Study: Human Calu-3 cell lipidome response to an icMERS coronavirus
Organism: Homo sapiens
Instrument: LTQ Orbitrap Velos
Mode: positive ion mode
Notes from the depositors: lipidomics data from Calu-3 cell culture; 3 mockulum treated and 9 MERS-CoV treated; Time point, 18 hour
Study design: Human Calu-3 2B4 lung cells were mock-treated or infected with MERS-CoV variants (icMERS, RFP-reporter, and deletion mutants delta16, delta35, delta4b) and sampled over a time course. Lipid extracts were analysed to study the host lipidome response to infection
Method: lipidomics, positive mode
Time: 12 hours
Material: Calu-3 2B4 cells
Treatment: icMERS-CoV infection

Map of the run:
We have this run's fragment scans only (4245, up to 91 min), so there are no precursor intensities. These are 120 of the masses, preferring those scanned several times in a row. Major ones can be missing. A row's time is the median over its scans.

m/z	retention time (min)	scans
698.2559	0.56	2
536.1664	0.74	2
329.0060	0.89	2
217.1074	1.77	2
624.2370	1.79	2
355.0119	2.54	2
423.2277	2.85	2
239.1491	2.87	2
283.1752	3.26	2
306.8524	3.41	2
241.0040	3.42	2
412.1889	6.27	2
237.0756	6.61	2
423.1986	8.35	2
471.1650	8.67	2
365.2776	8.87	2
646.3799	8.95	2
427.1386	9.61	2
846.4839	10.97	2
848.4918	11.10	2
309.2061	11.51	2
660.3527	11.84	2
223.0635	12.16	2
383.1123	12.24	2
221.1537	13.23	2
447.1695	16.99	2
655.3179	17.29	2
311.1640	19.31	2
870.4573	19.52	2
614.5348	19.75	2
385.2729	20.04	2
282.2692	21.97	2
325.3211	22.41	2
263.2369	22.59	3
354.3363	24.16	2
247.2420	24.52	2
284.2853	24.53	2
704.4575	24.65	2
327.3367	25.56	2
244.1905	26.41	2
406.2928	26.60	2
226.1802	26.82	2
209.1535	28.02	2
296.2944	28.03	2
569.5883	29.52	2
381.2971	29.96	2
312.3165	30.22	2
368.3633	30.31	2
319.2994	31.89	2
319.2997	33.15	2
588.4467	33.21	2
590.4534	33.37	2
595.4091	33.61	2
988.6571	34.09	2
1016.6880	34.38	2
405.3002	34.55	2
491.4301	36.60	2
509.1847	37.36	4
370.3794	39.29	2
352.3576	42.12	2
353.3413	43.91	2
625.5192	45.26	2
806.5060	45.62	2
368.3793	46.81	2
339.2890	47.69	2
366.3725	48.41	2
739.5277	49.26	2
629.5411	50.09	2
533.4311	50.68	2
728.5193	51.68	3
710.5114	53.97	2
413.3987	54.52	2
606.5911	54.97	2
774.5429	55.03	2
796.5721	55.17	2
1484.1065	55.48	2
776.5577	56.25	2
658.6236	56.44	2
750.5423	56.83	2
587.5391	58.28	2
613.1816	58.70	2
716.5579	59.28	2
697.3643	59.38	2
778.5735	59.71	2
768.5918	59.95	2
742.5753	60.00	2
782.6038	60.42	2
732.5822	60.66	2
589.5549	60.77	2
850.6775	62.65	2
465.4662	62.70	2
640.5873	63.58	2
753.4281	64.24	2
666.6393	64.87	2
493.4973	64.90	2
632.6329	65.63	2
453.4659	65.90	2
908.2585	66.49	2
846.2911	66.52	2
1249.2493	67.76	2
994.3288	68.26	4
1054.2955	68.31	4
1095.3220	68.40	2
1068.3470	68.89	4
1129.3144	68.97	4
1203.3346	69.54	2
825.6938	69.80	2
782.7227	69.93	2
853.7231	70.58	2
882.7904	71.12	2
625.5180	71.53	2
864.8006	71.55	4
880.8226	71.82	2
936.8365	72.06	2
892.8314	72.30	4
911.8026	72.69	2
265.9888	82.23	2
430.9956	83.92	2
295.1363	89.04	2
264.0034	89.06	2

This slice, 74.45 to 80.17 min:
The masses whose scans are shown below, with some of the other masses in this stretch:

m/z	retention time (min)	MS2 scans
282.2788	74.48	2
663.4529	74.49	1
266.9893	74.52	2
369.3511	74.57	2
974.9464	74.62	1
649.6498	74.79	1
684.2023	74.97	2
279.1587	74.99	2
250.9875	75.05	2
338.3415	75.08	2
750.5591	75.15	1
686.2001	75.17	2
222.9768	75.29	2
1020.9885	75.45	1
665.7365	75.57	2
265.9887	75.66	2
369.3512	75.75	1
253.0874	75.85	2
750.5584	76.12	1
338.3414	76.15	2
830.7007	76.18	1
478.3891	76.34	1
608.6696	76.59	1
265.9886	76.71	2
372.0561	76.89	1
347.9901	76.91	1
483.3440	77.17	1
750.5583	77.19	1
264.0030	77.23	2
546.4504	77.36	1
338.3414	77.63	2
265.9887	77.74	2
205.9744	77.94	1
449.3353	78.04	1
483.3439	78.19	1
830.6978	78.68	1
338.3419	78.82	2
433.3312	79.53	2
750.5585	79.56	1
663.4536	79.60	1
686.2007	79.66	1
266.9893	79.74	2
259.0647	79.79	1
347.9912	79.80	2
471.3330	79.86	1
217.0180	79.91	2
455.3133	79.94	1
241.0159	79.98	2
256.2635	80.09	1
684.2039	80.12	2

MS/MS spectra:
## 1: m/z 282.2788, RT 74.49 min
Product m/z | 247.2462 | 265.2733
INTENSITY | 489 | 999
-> Tentative composition C18H36NO+. Much of the strong signal is not assigned to this ion.

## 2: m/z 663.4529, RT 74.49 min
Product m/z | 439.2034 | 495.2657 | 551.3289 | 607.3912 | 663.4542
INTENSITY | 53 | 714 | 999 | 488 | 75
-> Tentatively Tris(2,4-di-tert-butylphenyl)phosphate, CC(C)(C)c1ccc(OP(=O)(Oc2ccc(C(C)(C)C)cc2C(C)(C)C)Oc2ccc(C(C)(C)C)cc2C(C)(C)C)c(C(C)(C)C)c1 (C42H63O4P, [M+H]+). Estimated probability 0.54. Class: Organic phosphoric acids and derivatives.
Chance of each structure for C42H63O4P [M+H]+:
Tris(2,4-di-tert-butylphenyl)phosphate, CC(C)(C)c1ccc(OP(=O)(Oc2ccc(C(C)(C)C)cc2C(C)(C)C)Oc2ccc(C(C)(C)C)cc2C(C)(C)C)c(C(C)(C)C)c1, p=0.54
tris(3,5-ditert-butylphenyl) phosphate, CC(C)(C)c1cc(OP(=O)(Oc2cc(C(C)(C)C)cc(C(C)(C)C)c2)Oc2cc(C(C)(C)C)cc(C(C)(C)C)c2)cc(C(C)(C)C)c1, p=0.04
something else, p=0.42
Peaks:
439.2034 = C26H32O4P+
495.2657 = C30H40O4P+
551.3289 = C34H48O4P+
607.3912 = C38H56O4P+ loss of C4H8
663.4542 = C42H64O4P+ precursor

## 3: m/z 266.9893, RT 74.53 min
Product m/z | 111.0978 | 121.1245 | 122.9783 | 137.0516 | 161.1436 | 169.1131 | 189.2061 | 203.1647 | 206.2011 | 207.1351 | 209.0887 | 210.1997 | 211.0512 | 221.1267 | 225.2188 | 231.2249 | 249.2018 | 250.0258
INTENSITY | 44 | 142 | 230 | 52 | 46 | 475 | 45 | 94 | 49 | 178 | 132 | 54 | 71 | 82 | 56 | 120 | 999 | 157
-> Reads as inorganic or metal-containing ion. A better scan would help confirm this. Estimated probability 0.78.

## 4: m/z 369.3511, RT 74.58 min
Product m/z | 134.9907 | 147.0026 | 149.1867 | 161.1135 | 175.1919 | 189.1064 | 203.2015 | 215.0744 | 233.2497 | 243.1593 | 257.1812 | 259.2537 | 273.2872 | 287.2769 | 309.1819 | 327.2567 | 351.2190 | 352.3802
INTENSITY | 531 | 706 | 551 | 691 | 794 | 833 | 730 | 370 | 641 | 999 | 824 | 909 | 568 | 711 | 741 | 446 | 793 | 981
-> The ion is C27H45+. A better scan would help confirm this. Much of the strong signal is not assigned to this ion.

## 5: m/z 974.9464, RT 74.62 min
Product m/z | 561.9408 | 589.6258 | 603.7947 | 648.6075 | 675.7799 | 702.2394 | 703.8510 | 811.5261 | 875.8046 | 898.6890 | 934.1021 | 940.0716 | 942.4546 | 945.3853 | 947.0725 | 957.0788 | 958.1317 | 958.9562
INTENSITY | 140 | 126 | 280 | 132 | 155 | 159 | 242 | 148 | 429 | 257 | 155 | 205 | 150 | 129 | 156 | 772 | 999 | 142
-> Tentative composition C63H124NO5+. Much of the strong signal is not assigned to this ion.

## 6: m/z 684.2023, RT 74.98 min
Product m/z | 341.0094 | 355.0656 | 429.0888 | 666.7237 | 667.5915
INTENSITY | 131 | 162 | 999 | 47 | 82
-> Reads as siloxane background ion. A better scan would help confirm this. Estimated probability 0.93.

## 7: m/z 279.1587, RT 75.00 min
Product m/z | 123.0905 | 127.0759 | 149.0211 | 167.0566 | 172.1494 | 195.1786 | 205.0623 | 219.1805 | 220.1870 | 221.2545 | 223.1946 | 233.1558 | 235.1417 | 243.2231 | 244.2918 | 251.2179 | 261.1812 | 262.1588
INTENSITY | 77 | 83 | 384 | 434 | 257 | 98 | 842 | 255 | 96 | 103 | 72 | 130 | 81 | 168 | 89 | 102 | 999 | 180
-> By mass alone: 127.0759 C7H11O2+. Formula: undetermined. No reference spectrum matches.

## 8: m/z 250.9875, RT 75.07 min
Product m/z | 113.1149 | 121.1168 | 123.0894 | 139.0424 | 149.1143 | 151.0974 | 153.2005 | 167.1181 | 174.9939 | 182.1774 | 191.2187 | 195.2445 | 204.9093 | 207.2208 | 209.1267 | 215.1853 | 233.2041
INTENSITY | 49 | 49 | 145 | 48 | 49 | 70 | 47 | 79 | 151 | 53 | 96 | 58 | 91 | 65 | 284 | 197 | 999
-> Reads as inorganic or metal-containing ion. A better scan would help confirm this. Estimated probability 0.78.

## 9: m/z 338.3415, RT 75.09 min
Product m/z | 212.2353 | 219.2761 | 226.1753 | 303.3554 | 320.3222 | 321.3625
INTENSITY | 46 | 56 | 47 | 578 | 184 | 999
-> The ion is C22H44NO+. A better scan would help confirm this. Much of the strong signal is not assigned to this ion.

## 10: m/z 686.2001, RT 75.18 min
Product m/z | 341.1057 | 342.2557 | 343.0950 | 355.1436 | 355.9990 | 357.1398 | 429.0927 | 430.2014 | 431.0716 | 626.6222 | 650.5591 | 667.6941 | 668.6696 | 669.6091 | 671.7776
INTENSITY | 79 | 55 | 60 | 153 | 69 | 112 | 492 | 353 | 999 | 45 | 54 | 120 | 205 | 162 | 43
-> Reads as siloxane background ion. A better scan would help confirm this. Estimated probability 0.93.

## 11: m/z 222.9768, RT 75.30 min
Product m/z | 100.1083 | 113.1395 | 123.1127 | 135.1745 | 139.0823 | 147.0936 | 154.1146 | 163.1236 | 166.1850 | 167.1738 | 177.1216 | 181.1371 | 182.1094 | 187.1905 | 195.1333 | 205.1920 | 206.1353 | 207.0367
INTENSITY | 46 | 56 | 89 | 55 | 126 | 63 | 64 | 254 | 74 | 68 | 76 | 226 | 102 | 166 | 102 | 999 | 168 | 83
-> Reads as inorganic or metal-containing ion. A better scan would help confirm this. Estimated probability 0.78.

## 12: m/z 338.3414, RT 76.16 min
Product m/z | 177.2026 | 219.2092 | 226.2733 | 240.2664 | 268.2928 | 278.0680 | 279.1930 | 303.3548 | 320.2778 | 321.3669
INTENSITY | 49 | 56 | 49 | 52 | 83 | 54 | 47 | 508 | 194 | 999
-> The ion is C22H44NO+. A better scan would help confirm this. Much of the strong signal is not assigned to this ion.

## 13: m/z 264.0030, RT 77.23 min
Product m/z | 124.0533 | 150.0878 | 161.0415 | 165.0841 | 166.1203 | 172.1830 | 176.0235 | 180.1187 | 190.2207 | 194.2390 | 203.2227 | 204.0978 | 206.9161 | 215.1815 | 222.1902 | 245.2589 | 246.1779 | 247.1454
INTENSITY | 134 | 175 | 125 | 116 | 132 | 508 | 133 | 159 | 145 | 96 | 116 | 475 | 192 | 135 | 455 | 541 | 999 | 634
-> Tentative composition C4H12NO8P2+.

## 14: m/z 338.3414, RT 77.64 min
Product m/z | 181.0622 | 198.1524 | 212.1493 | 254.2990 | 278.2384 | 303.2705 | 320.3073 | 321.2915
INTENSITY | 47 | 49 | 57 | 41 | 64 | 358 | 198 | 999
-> The ion is C22H44NO+. A better scan would help confirm this. Much of the strong signal is not assigned to this ion.

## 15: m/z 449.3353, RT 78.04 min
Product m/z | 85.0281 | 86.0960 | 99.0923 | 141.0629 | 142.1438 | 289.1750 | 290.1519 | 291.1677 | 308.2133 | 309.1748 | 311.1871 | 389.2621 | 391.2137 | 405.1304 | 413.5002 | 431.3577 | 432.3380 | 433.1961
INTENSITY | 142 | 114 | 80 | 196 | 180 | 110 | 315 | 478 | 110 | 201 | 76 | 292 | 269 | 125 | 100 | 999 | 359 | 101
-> By mass alone: 99.0923 C5H11N2+, 86.0960 C5H12N+, 85.0281 C4H5O2+. Formula: undetermined. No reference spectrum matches.

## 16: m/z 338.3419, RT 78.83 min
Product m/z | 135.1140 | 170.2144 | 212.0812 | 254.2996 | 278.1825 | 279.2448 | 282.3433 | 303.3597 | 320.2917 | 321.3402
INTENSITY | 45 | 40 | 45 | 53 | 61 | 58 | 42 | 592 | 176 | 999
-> Ion C22H44NO+, likely [M+H]+ of C22H43NO; structure open. Estimated probability 0.93. Class: Fatty Acyls. A better scan would help confirm this.

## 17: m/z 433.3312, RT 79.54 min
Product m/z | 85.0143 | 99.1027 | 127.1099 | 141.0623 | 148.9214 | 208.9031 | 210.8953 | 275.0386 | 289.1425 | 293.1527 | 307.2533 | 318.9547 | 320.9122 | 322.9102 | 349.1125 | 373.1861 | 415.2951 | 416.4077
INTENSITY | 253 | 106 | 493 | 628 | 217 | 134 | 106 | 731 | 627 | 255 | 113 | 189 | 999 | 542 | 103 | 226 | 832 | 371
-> Tentative composition C27H45O4+. Much of the strong signal is not assigned to this ion.

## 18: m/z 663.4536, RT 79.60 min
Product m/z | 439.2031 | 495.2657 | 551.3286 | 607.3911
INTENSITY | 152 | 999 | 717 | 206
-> Tentatively Tris(2,4-di-tert-butylphenyl)phosphate, CC(C)(C)c1ccc(OP(=O)(Oc2ccc(C(C)(C)C)cc2C(C)(C)C)Oc2ccc(C(C)(C)C)cc2C(C)(C)C)c(C(C)(C)C)c1 (C42H63O4P, [M+H]+). Estimated probability 0.54. Class: Organic phosphoric acids and derivatives.
Chance of each structure for C42H63O4P [M+H]+:
Tris(2,4-di-tert-butylphenyl)phosphate, CC(C)(C)c1ccc(OP(=O)(Oc2ccc(C(C)(C)C)cc2C(C)(C)C)Oc2ccc(C(C)(C)C)cc2C(C)(C)C)c(C(C)(C)C)c1, p=0.54
tris(3,5-ditert-butylphenyl) phosphate, CC(C)(C)c1cc(OP(=O)(Oc2cc(C(C)(C)C)cc(C(C)(C)C)c2)Oc2cc(C(C)(C)C)cc(C(C)(C)C)c2)cc(C(C)(C)C)c1, p=0.04
something else, p=0.42
Peaks:
439.2031 = C26H32O4P+
495.2657 = C30H40O4P+
551.3286 = C34H48O4P+
607.3911 = C38H56O4P+ loss of C4H8

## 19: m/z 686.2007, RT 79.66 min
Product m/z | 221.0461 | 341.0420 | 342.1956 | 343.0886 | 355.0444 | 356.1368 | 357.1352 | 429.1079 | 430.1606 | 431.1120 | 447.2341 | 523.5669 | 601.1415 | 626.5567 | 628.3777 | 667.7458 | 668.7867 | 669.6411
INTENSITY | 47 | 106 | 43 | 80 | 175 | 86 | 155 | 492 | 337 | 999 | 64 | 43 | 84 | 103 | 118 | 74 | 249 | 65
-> Reads as siloxane background ion. A better scan would help confirm this. Estimated probability 0.93.

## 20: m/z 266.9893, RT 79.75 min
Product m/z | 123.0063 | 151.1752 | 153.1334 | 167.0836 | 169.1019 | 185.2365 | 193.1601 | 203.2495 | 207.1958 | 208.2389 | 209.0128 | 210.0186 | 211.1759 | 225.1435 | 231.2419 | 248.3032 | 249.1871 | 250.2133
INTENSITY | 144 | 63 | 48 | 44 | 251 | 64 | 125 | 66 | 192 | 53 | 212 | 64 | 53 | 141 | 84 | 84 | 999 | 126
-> Reads as inorganic or metal-containing ion. A better scan would help confirm this. Estimated probability 0.78.

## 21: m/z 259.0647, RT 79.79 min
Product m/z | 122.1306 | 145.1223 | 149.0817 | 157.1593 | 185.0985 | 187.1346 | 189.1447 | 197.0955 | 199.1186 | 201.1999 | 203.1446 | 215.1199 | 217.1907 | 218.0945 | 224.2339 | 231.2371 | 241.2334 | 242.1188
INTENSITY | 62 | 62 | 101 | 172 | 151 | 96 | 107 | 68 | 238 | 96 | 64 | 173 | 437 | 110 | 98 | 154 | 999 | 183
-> Formula: undetermined. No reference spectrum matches.

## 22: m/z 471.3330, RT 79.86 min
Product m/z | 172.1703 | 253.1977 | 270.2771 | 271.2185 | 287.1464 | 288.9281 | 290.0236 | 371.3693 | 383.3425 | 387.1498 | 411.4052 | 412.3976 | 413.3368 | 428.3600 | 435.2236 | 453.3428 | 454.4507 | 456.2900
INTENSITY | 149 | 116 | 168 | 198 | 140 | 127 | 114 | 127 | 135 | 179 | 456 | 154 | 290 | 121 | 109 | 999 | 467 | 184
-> By mass alone: 172.1703 C10H22NO+. Formula: undetermined. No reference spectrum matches.

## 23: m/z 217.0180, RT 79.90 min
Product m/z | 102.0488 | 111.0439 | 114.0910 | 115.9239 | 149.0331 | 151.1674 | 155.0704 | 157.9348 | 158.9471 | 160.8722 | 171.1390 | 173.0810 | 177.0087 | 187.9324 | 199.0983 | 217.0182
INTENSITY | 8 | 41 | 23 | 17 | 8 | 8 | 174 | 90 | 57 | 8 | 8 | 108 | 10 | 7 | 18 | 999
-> By mass alone: 111.0439 C6H7O2+. Formula: undetermined. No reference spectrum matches.

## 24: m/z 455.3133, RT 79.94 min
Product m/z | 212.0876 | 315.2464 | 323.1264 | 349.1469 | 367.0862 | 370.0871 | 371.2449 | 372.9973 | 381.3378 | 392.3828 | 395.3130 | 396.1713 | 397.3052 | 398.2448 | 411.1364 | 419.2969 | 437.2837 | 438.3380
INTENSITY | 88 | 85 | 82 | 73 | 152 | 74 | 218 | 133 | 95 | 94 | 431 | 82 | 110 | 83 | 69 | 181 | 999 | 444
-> Tentative composition C27H44NaO4+. This ion alone may not settle the call.

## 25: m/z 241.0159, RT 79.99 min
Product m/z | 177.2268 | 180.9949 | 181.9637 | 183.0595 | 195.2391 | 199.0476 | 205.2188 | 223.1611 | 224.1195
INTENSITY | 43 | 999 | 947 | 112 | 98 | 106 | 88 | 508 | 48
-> Reads as inorganic or metal-containing ion. A better scan would help confirm this. Estimated probability 0.75.

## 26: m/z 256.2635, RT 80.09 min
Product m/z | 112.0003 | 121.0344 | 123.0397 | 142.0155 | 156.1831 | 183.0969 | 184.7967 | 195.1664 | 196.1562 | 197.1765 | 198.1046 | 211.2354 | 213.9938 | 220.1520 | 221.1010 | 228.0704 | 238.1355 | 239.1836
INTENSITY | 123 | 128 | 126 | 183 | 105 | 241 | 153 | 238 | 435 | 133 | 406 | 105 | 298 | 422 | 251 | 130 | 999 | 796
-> Tentative composition C16H34NO+.

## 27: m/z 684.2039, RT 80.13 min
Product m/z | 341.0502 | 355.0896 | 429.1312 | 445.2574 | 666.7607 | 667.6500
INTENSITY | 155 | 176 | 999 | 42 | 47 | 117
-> Reads as siloxane background ion. A better scan would help confirm this. Estimated probability 0.93.

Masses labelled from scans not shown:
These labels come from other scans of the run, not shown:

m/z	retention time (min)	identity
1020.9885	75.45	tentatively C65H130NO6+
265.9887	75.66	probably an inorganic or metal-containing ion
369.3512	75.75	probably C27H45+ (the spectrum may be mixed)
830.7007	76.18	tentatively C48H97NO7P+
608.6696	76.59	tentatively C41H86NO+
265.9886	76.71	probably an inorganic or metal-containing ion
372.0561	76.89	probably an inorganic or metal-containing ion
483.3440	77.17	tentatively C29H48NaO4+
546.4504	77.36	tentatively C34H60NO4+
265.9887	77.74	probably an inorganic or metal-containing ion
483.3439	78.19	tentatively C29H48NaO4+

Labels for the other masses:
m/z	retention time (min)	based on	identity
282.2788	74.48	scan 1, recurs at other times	tentatively C18H36NO+ (the spectrum may be mixed) (perhaps background, or a peak's tail)
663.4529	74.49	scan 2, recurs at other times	tentatively Tris(2,4-di-tert-butylphenyl)phosphate, C42H63O4P [M+H]+, usually a lab contaminant (perhaps background, or a peak's tail)
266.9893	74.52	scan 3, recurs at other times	probably an inorganic or metal-containing ion (perhaps background, or a peak's tail)
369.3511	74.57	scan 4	probably C27H45+ (the spectrum may be mixed)
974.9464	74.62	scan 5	tentatively C63H124NO5+ (the spectrum may be mixed)
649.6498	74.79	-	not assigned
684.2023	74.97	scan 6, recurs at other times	probably a siloxane background ion (perhaps background, or a peak's tail)
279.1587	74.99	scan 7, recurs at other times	not assigned (perhaps background, or a peak's tail)
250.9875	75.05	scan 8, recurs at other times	probably an inorganic or metal-containing ion (perhaps background, or a peak's tail)
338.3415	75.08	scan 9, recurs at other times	probably C22H44NO+ (the spectrum may be mixed) (perhaps background, or a peak's tail)
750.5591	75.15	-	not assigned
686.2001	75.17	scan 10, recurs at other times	probably a siloxane background ion (perhaps background, or a peak's tail)
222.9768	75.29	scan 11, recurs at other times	probably an inorganic or metal-containing ion (perhaps background, or a peak's tail)
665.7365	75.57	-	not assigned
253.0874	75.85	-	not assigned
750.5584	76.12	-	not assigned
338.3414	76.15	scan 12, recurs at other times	probably C22H44NO+ (the spectrum may be mixed) (perhaps background, or a peak's tail)
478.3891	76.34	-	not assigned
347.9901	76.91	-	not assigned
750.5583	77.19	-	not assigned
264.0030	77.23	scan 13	tentatively C4H12NO8P2+
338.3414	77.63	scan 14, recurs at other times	probably C22H44NO+ (the spectrum may be mixed) (perhaps background, or a peak's tail)
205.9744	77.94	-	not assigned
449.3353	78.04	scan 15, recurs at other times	not assigned (perhaps background, or a peak's tail)
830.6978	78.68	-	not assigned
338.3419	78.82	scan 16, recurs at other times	probably C22H43NO [M+H]+ (perhaps background, or a peak's tail)
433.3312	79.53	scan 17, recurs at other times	tentatively C27H45O4+ (the spectrum may be mixed) (perhaps background, or a peak's tail)
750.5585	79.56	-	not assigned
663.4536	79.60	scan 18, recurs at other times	tentatively Tris(2,4-di-tert-butylphenyl)phosphate, C42H63O4P [M+H]+, usually a lab contaminant (perhaps background, or a peak's tail)
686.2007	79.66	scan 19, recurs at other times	probably a siloxane background ion (perhaps background, or a peak's tail)
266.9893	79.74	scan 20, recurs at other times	probably an inorganic or metal-containing ion (perhaps background, or a peak's tail)
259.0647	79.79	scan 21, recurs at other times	not assigned (perhaps background, or a peak's tail)
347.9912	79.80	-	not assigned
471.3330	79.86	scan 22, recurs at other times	not assigned (perhaps background, or a peak's tail)
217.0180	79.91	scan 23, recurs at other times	not assigned (perhaps background, or a peak's tail)
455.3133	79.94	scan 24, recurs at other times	tentatively C27H44NaO4+ (perhaps background, or a peak's tail)
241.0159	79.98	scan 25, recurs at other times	probably an inorganic or metal-containing ion (perhaps background, or a peak's tail)
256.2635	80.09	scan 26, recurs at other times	tentatively C16H34NO+ (perhaps background, or a peak's tail)
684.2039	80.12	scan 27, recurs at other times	probably a siloxane background ion (perhaps background, or a peak's tail)